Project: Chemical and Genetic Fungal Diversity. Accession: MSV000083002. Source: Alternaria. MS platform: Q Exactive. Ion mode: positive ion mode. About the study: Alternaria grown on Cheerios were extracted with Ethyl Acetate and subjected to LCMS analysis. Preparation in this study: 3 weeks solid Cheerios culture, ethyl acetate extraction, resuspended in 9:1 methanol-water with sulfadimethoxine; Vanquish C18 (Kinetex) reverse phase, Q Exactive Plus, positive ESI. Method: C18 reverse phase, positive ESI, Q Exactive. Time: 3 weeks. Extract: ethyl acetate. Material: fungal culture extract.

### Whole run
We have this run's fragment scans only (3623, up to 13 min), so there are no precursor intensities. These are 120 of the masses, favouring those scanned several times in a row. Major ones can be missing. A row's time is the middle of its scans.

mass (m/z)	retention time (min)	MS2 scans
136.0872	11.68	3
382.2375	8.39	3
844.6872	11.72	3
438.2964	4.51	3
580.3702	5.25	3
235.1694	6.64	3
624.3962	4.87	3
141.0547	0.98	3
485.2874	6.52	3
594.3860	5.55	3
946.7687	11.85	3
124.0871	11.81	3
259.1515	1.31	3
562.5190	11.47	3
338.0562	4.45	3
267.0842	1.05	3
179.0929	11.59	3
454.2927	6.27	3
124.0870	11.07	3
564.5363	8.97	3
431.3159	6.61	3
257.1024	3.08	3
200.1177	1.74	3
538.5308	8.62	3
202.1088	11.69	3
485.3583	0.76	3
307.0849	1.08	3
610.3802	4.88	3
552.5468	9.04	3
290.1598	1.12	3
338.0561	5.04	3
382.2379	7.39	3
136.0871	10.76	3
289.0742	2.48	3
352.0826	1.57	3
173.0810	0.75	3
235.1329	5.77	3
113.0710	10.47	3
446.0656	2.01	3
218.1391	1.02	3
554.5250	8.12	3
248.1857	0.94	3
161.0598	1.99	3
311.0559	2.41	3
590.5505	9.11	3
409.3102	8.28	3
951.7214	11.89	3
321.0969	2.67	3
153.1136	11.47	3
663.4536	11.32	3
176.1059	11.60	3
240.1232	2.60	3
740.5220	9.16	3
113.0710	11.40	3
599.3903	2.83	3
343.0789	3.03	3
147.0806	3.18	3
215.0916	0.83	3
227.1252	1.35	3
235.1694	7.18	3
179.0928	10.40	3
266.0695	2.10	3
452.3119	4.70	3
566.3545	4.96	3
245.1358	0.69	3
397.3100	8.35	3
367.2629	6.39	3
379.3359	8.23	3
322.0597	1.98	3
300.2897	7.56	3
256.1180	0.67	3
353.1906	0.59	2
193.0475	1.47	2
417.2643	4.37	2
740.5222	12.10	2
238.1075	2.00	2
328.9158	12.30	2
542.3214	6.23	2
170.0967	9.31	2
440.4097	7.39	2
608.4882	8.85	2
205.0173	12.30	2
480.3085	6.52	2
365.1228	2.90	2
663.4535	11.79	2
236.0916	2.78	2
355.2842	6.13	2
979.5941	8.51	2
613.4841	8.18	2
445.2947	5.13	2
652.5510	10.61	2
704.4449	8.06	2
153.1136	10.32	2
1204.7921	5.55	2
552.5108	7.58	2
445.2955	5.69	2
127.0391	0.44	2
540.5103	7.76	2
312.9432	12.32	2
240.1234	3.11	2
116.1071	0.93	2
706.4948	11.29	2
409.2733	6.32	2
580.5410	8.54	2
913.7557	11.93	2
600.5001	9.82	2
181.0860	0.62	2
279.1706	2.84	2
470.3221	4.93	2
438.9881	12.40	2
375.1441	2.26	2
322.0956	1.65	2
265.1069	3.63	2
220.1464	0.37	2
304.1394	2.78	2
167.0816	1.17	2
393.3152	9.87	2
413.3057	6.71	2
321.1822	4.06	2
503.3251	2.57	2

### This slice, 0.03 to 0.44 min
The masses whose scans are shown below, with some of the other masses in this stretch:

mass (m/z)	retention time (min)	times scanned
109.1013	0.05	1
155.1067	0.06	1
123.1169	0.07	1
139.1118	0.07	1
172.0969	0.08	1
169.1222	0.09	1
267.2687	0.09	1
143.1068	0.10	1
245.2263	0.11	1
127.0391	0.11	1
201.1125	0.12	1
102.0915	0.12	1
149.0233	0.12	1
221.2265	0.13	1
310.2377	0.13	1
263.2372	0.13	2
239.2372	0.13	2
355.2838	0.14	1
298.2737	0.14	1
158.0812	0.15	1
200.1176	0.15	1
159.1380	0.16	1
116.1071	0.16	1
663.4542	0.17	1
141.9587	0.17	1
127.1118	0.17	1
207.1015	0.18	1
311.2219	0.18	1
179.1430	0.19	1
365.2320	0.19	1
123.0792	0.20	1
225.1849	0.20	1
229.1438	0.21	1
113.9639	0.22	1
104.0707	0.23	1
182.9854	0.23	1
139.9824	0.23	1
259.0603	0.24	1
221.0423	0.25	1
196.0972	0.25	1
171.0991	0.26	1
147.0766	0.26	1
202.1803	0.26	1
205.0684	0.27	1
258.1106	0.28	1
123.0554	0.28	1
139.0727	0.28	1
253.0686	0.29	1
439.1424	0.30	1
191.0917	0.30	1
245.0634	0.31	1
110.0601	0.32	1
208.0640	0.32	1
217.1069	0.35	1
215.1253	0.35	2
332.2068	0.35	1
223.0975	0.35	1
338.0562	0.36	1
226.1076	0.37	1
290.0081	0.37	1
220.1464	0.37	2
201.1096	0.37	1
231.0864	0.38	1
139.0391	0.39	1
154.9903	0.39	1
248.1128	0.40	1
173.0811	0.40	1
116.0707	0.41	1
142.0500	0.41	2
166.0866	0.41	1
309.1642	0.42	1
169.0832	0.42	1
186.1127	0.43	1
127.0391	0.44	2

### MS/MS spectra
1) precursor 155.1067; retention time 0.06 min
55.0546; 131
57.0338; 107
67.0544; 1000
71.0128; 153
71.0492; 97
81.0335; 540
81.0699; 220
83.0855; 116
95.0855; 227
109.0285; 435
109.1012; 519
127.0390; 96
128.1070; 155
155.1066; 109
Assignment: C9H15O2+; most likely C9H14O2 as [M+H]+. No structure assigned.
Annotated peaks:
155.1066 = C9H15O2+ (precursor)
109.1012 = C8H13+
95.0855 = C7H11+
83.0855 = C6H11+
81.0699 = C6H9+
81.0335 = C5H5O+
71.0492 = C4H7O+
71.0128 = C3H3O2+
67.0544 = C5H7+
57.0338 = C3H5O+
55.0546 = C4H7+

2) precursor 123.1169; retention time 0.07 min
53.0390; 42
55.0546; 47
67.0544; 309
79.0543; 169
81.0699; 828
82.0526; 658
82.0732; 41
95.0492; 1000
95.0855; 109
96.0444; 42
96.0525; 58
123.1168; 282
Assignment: Ion formula C9H15+; adduct and structure open.

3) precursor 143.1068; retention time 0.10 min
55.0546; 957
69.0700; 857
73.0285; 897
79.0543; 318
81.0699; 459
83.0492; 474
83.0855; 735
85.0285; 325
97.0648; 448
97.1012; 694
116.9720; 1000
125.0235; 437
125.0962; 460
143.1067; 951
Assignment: Losses from the precursor: H2O to 125.0962, CH2O2 to 97.1012, C2H6O to 97.0648, C2H4O2 to 83.0855. Low-mass fragments fit 125.0962 C8H13O+, 97.1012 C7H13+, 97.0648 C6H9O+, 85.0285 C4H5O2+, 83.0855 C6H11+, 83.0492 C5H7O+, 81.0699 C6H9+, 73.0285 C3H5O2+, 69.0700 C5H9+, 55.0546 C4H7+.

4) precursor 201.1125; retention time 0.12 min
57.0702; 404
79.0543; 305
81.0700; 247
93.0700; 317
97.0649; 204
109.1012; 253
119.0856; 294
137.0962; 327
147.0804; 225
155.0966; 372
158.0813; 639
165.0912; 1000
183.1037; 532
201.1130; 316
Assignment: C10H17O4+; most likely C10H16O4 as [M+H]+. No structure assigned.
Annotated peaks:
201.1130 = C10H17O4+ (precursor)
165.0912 = C10H13O2+
147.0804 = C10H11O+
137.0962 = C9H13O+
119.0856 = C9H11+
109.1012 = C8H13+
97.0649 = C6H9O+
93.0700 = C7H9+
81.0700 = C6H9+
79.0543 = C6H7+
57.0702 = C4H9+

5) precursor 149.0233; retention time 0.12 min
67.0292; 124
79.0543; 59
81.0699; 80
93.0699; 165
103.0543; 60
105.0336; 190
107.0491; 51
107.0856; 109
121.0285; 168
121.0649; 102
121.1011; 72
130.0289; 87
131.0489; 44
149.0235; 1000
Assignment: Ion formula C8H5O3+; adduct and structure open.

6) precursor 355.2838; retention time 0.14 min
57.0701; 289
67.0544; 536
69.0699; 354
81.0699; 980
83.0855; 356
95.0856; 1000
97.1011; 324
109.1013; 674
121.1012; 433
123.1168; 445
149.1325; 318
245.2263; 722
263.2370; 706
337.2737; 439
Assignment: C21H39O4+; most likely C21H38O4 as [M+H]+. No structure assigned.
Annotated peaks:
337.2737 = C21H37O3+
263.2370 = C18H31O+
245.2263 = C18H29+
149.1325 = C11H17+
123.1168 = C9H15+
109.1013 = C8H13+
97.1011 = C7H13+
95.0856 = C7H11+
83.0855 = C6H11+
81.0699 = C6H9+
69.0699 = C5H9+
67.0544 = C5H7+
57.0701 = C4H9+

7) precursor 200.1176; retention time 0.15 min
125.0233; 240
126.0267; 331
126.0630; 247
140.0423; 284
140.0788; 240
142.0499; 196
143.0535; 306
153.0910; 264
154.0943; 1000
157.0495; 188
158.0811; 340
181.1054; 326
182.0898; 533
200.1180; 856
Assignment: Low-mass fragments fit 142.0499 C6H8NO3+.

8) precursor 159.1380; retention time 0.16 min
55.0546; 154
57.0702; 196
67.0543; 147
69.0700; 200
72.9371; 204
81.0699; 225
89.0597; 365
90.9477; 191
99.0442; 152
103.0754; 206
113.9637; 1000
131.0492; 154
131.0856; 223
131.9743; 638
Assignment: C9H19O2+; most likely C9H18O2 as [M+H]+. No structure assigned. Some main peaks are unassigned, so the spectrum may be mixed.

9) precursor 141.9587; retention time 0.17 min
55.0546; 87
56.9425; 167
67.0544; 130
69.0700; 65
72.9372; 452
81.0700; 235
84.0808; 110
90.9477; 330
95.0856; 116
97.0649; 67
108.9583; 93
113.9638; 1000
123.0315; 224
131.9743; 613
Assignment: Likely inorganic or metal-containing ion.

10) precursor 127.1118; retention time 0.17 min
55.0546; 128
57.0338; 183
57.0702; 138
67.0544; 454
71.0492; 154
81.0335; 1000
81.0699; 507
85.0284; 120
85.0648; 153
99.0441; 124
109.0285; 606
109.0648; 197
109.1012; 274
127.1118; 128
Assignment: C8H15O+; most likely C8H14O as [M+H]+. No structure assigned.

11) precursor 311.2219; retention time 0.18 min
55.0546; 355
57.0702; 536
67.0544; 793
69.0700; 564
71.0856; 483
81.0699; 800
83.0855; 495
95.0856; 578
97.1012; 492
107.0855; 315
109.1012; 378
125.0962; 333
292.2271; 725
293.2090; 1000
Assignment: Ion formula C18H31O4+; adduct and structure open.
Annotated peaks:
125.0962 = C8H13O+
109.1012 = C8H13+
107.0855 = C8H11+
97.1012 = C7H13+
95.0856 = C7H11+
83.0855 = C6H11+
81.0699 = C6H9+
71.0856 = C5H11+
69.0700 = C5H9+
67.0544 = C5H7+
57.0702 = C4H9+
55.0546 = C4H7+

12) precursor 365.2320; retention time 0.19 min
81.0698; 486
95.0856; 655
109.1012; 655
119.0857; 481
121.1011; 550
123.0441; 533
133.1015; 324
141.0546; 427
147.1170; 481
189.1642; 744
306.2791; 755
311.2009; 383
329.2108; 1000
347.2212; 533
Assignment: C21H33O5+; most likely C21H32O5 as [M+H]+. No structure assigned. Likely class: Prenol lipids.
Annotated peaks:
347.2212 = C21H31O4+
329.2108 = C21H29O3+
311.2009 = C21H27O2+
189.1642 = C14H21+
147.1170 = C11H15+
141.0546 = C7H9O3+
133.1015 = C10H13+
123.0441 = C7H7O2+
119.0857 = C9H11+
109.1012 = C8H13+
95.0856 = C7H11+
81.0698 = C6H9+

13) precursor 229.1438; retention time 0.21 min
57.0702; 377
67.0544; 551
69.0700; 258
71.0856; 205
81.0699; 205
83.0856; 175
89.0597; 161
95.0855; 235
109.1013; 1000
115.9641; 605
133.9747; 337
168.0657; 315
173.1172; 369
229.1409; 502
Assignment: Losses from the precursor: C6H10O4 to 83.0856. Low-mass fragments fit 173.1172 C9H17O3+, 109.1013 C8H13+, 95.0855 C7H11+, 89.0597 C4H9O2+, 83.0856 C6H11+, 81.0699 C6H9+, 71.0856 C5H11+, 69.0700 C5H9+, 67.0544 C5H7+, 57.0702 C4H9+. Often a marker: 89.0597 (polyethylene glycol unit); isomers are possible.

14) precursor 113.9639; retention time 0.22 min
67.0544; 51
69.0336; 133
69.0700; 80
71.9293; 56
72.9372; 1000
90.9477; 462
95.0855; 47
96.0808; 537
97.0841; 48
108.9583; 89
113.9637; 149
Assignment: Probably not a sample metabolite as such: iron adduct ion, FeC2H4NO+. This scan alone may not settle the call.

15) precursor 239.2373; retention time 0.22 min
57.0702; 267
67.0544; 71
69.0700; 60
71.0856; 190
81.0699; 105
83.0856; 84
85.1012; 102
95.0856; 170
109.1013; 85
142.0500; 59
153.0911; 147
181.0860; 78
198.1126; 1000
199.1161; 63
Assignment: Ion formula C16H31O+; adduct and structure open. Some main peaks are unassigned, so the spectrum may be mixed.

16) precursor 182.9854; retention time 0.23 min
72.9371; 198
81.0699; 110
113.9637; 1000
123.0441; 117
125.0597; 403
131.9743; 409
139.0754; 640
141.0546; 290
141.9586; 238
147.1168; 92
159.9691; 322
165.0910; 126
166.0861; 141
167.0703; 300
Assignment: Probably not a sample metabolite as such: iron adduct ion, FeC5H7N2O2+.

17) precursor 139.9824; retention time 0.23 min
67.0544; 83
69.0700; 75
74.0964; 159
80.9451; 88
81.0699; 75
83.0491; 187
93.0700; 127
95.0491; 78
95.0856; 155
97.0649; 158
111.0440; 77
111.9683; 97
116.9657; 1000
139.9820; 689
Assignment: Likely inorganic or metal-containing ion. This scan alone may not settle the call.

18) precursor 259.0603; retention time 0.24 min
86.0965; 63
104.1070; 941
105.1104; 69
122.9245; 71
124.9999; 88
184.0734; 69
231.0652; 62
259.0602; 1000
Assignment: Ion formula C14H11O5+; adduct and structure open. This scan alone may not settle the call.

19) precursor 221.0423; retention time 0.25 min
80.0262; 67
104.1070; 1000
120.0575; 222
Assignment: Ion formula C6H14KO6+; adduct and structure open. Another ion of the same compound would help confirm this. Some main peaks are unassigned, so the spectrum may be mixed.

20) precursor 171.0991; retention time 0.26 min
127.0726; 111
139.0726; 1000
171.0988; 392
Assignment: [M+H]+ of C5H10N6O, probably 2-N-(methoxymethyl)-1,3,5-triazine-2,4,6-triamine, COCNc1nc(N)nc(N)n1. Likely class: Triazines.
Possible structures for C5H10N6O [M+H]+ (probability):
2-N-(methoxymethyl)-1,3,5-triazine-2,4,6-triamine, COCNc1nc(N)nc(N)n1 (73%)
other (27%)

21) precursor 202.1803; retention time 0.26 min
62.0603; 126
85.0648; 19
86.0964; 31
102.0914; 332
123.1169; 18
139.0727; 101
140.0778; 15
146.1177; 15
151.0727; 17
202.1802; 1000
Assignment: [M+H]+ of C11H23NO2, probably 4-Hydroxy-1-(2-hydroxyethyl)-2,2,6,6-tetramethylpiperidine, CC1(C)CC(O)CC(C)(C)N1CCO. Likely class: Piperidines.
Annotated peaks:
202.1802 = C11H24NO2+ (precursor)
146.1177 = C7H16NO2+
123.1169 = C9H15+
102.0914 = C5H12NO+
86.0964 = C5H12N+
85.0648 = C5H9O+
62.0603 = C2H8NO+
Possible structures for C11H23NO2 [M+H]+ (probability):
4-Hydroxy-1-(2-hydroxyethyl)-2,2,6,6-tetramethylpiperidine, CC1(C)CC(O)CC(C)(C)N1CCO (76%)
1-(2-hydroxyethyl)-2,2,5,6-tetramethylpiperidin-4-ol, CC1C(O)CC(C)(C)N(CCO)C1C (4%)
1-(2-hydroxyethyl)-2,2,5,5-tetramethylpiperidin-4-ol, CC1(C)CN(CCO)C(C)(C)CC1O (4%)
other (16%)

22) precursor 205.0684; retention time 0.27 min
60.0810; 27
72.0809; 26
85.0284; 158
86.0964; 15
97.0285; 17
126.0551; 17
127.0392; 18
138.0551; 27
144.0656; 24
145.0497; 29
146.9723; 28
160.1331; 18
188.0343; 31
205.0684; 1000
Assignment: [M+Na]+ of C6H14O6; probably Mannitol, OCC(O)C(O)C(O)C(O)CO or a near isomer. Likely class: Organooxygen compounds.
Annotated peaks:
205.0684 = C6H14NaO6+ (precursor)
145.0497 = C6H9O4+
127.0392 = C6H7O3+
97.0285 = C5H5O2+
85.0284 = C4H5O2+

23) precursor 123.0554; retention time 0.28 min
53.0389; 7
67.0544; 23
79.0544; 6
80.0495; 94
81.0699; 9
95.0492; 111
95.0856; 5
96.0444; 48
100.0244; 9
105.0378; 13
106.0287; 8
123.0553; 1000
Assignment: Ion formula C6H7N2O+; adduct and structure open. Likely class: Pyridines and derivatives.
Annotated peaks:
123.0553 = C6H7N2O+ (precursor)
106.0287 = C6H4NO+
96.0444 = C5H6NO+
80.0495 = C5H6N+
67.0544 = C5H7+
53.0389 = C4H5+

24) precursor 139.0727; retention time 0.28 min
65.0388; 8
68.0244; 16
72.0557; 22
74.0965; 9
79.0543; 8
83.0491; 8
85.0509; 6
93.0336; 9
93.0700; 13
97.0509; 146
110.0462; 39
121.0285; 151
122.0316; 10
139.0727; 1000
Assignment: C4H7N6+; most likely C4H6N6 as [M+H]+. No structure assigned. This scan alone may not settle the call.
Possible structures for C4H6N6 [M+H]+ (probability):
6-(methylideneamino)-1,3,5-triazine-2,4-diamine, C=Nc1nc(N)nc(N)n1 (37%)
5,6-diiminopyrimidine-2,4-diamine, N=C1N=C(N)N=C(N)C1=N (10%)
other (53%)

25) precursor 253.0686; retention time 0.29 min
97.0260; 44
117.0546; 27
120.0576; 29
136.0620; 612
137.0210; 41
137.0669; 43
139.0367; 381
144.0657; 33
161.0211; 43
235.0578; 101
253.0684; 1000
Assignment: C10H14NaO6+; most likely C10H14O6 as [M+Na]+. No structure assigned.

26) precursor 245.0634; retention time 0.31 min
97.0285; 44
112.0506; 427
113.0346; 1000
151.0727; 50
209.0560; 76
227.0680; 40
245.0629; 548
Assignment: Best ion formula, uncertain: C8H14NaO7+. Another ion of the same compound would help confirm this.

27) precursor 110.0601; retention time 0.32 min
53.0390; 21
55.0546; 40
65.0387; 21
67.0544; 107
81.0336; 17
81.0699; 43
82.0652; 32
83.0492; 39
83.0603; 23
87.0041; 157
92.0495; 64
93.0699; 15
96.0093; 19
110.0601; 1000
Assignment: C6H8NO+; most likely C6H7NO as [M+H]+. No structure assigned.
Annotated peaks:
110.0601 = C6H8NO+ (precursor)
92.0495 = C6H6N+
83.0492 = C5H7O+
82.0652 = C5H8N+
81.0336 = C5H5O+
67.0544 = C5H7+
65.0387 = C5H5+
55.0546 = C4H7+
53.0390 = C4H5+
Possible structures for C6H7NO [M+H]+ (probability):
2-aminophenol, Nc1ccccc1O (5%)
2-methyl-4-oxopent-2-enenitrile, CC(=O)C=C(C)C#N (4%)
3-oxocyclopentanecarbonitrile, N#CC1CCC(=O)C1 (3%)
other (88%)

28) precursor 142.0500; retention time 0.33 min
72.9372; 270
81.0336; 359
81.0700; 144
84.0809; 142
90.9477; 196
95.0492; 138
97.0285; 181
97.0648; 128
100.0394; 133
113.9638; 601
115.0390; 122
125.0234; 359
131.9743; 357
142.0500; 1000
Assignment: Ion formula C6H8NO3+; adduct and structure open. This scan alone may not settle the call.

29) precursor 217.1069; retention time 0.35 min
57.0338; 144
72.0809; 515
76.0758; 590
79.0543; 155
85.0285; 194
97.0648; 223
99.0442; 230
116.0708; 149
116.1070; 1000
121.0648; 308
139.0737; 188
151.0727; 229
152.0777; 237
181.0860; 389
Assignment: Ion formula C10H17O5+; adduct and structure open. This scan alone may not settle the call.

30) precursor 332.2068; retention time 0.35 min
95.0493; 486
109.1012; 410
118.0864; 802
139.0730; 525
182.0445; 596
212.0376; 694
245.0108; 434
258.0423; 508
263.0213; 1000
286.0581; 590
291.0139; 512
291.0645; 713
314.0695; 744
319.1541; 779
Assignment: Best ion formula, uncertain: C16H30NO6+. This scan alone may not settle the call.

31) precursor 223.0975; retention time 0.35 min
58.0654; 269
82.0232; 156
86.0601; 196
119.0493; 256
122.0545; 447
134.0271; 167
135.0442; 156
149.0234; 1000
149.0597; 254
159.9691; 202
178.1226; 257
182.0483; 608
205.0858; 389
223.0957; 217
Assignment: Ion formula C12H15O4+; adduct and structure open.

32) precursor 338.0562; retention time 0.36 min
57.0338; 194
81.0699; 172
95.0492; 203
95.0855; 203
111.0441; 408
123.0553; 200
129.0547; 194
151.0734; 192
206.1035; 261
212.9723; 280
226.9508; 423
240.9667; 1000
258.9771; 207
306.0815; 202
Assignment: Likely inorganic or metal-containing ion. This scan alone may not settle the call.

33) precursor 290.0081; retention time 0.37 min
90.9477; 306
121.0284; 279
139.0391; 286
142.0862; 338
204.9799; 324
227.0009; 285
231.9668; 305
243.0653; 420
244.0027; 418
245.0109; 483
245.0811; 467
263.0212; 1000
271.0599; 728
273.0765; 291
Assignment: Losses from the precursor: CH2O2 to 244.0027. Low-mass fragments fit 139.0391 C7H7O3+.

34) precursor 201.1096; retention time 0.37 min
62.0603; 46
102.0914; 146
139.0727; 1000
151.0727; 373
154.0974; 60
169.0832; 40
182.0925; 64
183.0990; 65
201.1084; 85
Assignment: C6H13N6O2+; most likely C6H12N6O2 as [M+H]+. No structure assigned.
Annotated peaks:
201.1084 = C6H13N6O2+ (precursor)
183.0990 = C6H11N6O+
62.0603 = C2H8NO+
Possible structures for C6H12N6O2 [M+H]+ (probability):
COCNc1nc(N)nc(NCO)n1 (24%)
other (76%)

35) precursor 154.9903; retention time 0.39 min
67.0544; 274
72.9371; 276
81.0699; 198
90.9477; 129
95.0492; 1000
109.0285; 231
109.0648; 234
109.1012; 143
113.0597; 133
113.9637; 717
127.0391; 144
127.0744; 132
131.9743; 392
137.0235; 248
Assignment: Probably not a sample metabolite as such: iron adduct ion, FeC4H7N2O+. This scan alone may not settle the call.

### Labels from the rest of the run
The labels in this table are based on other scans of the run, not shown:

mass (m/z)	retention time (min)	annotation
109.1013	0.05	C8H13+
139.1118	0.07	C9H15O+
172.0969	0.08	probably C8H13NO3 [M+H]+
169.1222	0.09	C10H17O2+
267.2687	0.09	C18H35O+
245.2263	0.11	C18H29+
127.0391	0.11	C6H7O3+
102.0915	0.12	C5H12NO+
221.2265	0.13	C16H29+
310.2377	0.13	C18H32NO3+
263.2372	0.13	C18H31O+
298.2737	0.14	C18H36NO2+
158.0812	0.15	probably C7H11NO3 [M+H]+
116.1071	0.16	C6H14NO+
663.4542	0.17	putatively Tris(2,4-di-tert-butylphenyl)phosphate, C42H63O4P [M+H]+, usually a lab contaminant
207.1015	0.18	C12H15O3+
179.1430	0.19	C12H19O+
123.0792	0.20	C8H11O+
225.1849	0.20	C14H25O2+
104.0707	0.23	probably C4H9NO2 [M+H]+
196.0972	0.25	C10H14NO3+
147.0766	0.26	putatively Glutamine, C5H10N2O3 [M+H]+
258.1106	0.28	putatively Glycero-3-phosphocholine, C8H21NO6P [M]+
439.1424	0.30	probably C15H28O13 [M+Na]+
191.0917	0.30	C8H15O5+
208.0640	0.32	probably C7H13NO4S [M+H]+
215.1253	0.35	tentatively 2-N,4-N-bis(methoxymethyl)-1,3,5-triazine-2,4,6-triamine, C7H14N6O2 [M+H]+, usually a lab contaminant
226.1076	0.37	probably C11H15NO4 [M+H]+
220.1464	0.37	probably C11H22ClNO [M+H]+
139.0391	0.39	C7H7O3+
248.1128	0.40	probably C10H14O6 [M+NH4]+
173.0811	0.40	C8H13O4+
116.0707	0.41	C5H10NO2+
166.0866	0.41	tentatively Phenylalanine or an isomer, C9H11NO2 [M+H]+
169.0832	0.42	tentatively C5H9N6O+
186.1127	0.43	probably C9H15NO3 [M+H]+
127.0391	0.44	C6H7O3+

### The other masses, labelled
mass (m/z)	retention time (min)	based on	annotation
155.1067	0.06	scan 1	probably C9H14O2 [M+H]+
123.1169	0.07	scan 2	probably C9H15+
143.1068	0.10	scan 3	unknown
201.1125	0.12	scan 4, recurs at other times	probably C10H16O4 [M+H]+ (perhaps background, or a peak's tail)
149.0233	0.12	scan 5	probably C8H5O3+
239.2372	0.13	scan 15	probably C16H31O+ (the spectrum may be mixed)
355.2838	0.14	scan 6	probably C21H38O4 [M+H]+
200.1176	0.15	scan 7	unknown
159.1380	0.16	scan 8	probably C9H18O2 [M+H]+ (the spectrum may be mixed)
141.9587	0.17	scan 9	probably an inorganic or metal-containing ion
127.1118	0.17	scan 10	probably C8H14O [M+H]+
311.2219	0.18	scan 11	C18H31O4+
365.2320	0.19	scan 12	probably C21H32O5 [M+H]+
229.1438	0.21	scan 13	unknown
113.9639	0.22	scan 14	probably an iron adduct ion
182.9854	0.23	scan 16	probably an iron adduct ion
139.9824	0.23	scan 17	probably an inorganic or metal-containing ion
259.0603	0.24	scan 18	probably C14H11O5+
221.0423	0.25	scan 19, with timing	probably [M+K]+ of the molecule that gives 205.0684 (likely Mannitol or an isomer)
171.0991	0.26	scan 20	likely 2-N-(methoxymethyl)-1,3,5-triazine-2,4,6-triamine, C5H10N6O [M+H]+
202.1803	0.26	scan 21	likely 4-Hydroxy-1-(2-hydroxyethyl)-2,2,6,6-tetramethylpiperidine, C11H23NO2 [M+H]+, usually a lab contaminant
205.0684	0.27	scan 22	likely Mannitol or an isomer, C6H14O6 [M+Na]+
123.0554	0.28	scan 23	C6H7N2O+
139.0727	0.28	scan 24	probably C4H6N6 [M+H]+
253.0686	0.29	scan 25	probably C10H14O6 [M+Na]+
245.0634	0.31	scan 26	tentatively C8H14NaO7+
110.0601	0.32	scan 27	probably C6H7NO [M+H]+
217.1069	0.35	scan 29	probably C10H17O5+
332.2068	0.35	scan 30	tentatively C16H30NO6+
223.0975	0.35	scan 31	probably C12H15O4+
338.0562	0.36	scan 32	probably an inorganic or metal-containing ion
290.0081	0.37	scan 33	unknown
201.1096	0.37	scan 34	probably C6H12N6O2 [M+H]+
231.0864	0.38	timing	probably [M+H]+ of the molecule that gives 248.1128 (C10H14O6)
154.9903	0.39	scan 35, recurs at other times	probably an iron adduct ion (perhaps background, or a peak's tail)
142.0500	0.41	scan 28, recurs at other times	probably C6H8NO3+ (perhaps background, or a peak's tail)
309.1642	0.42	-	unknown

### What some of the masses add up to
- At 0.27 min, 2 masses probably come from one molecule, likely Mannitol or an isomer (C6H14O6): 205.0684 [M+Na]+ and 221.0423 [M+K]+.
- At 0.40 min, 2 masses probably come from one molecule, C10H14O6: 248.1128 [M+NH4]+ and 231.0864 [M+H]+.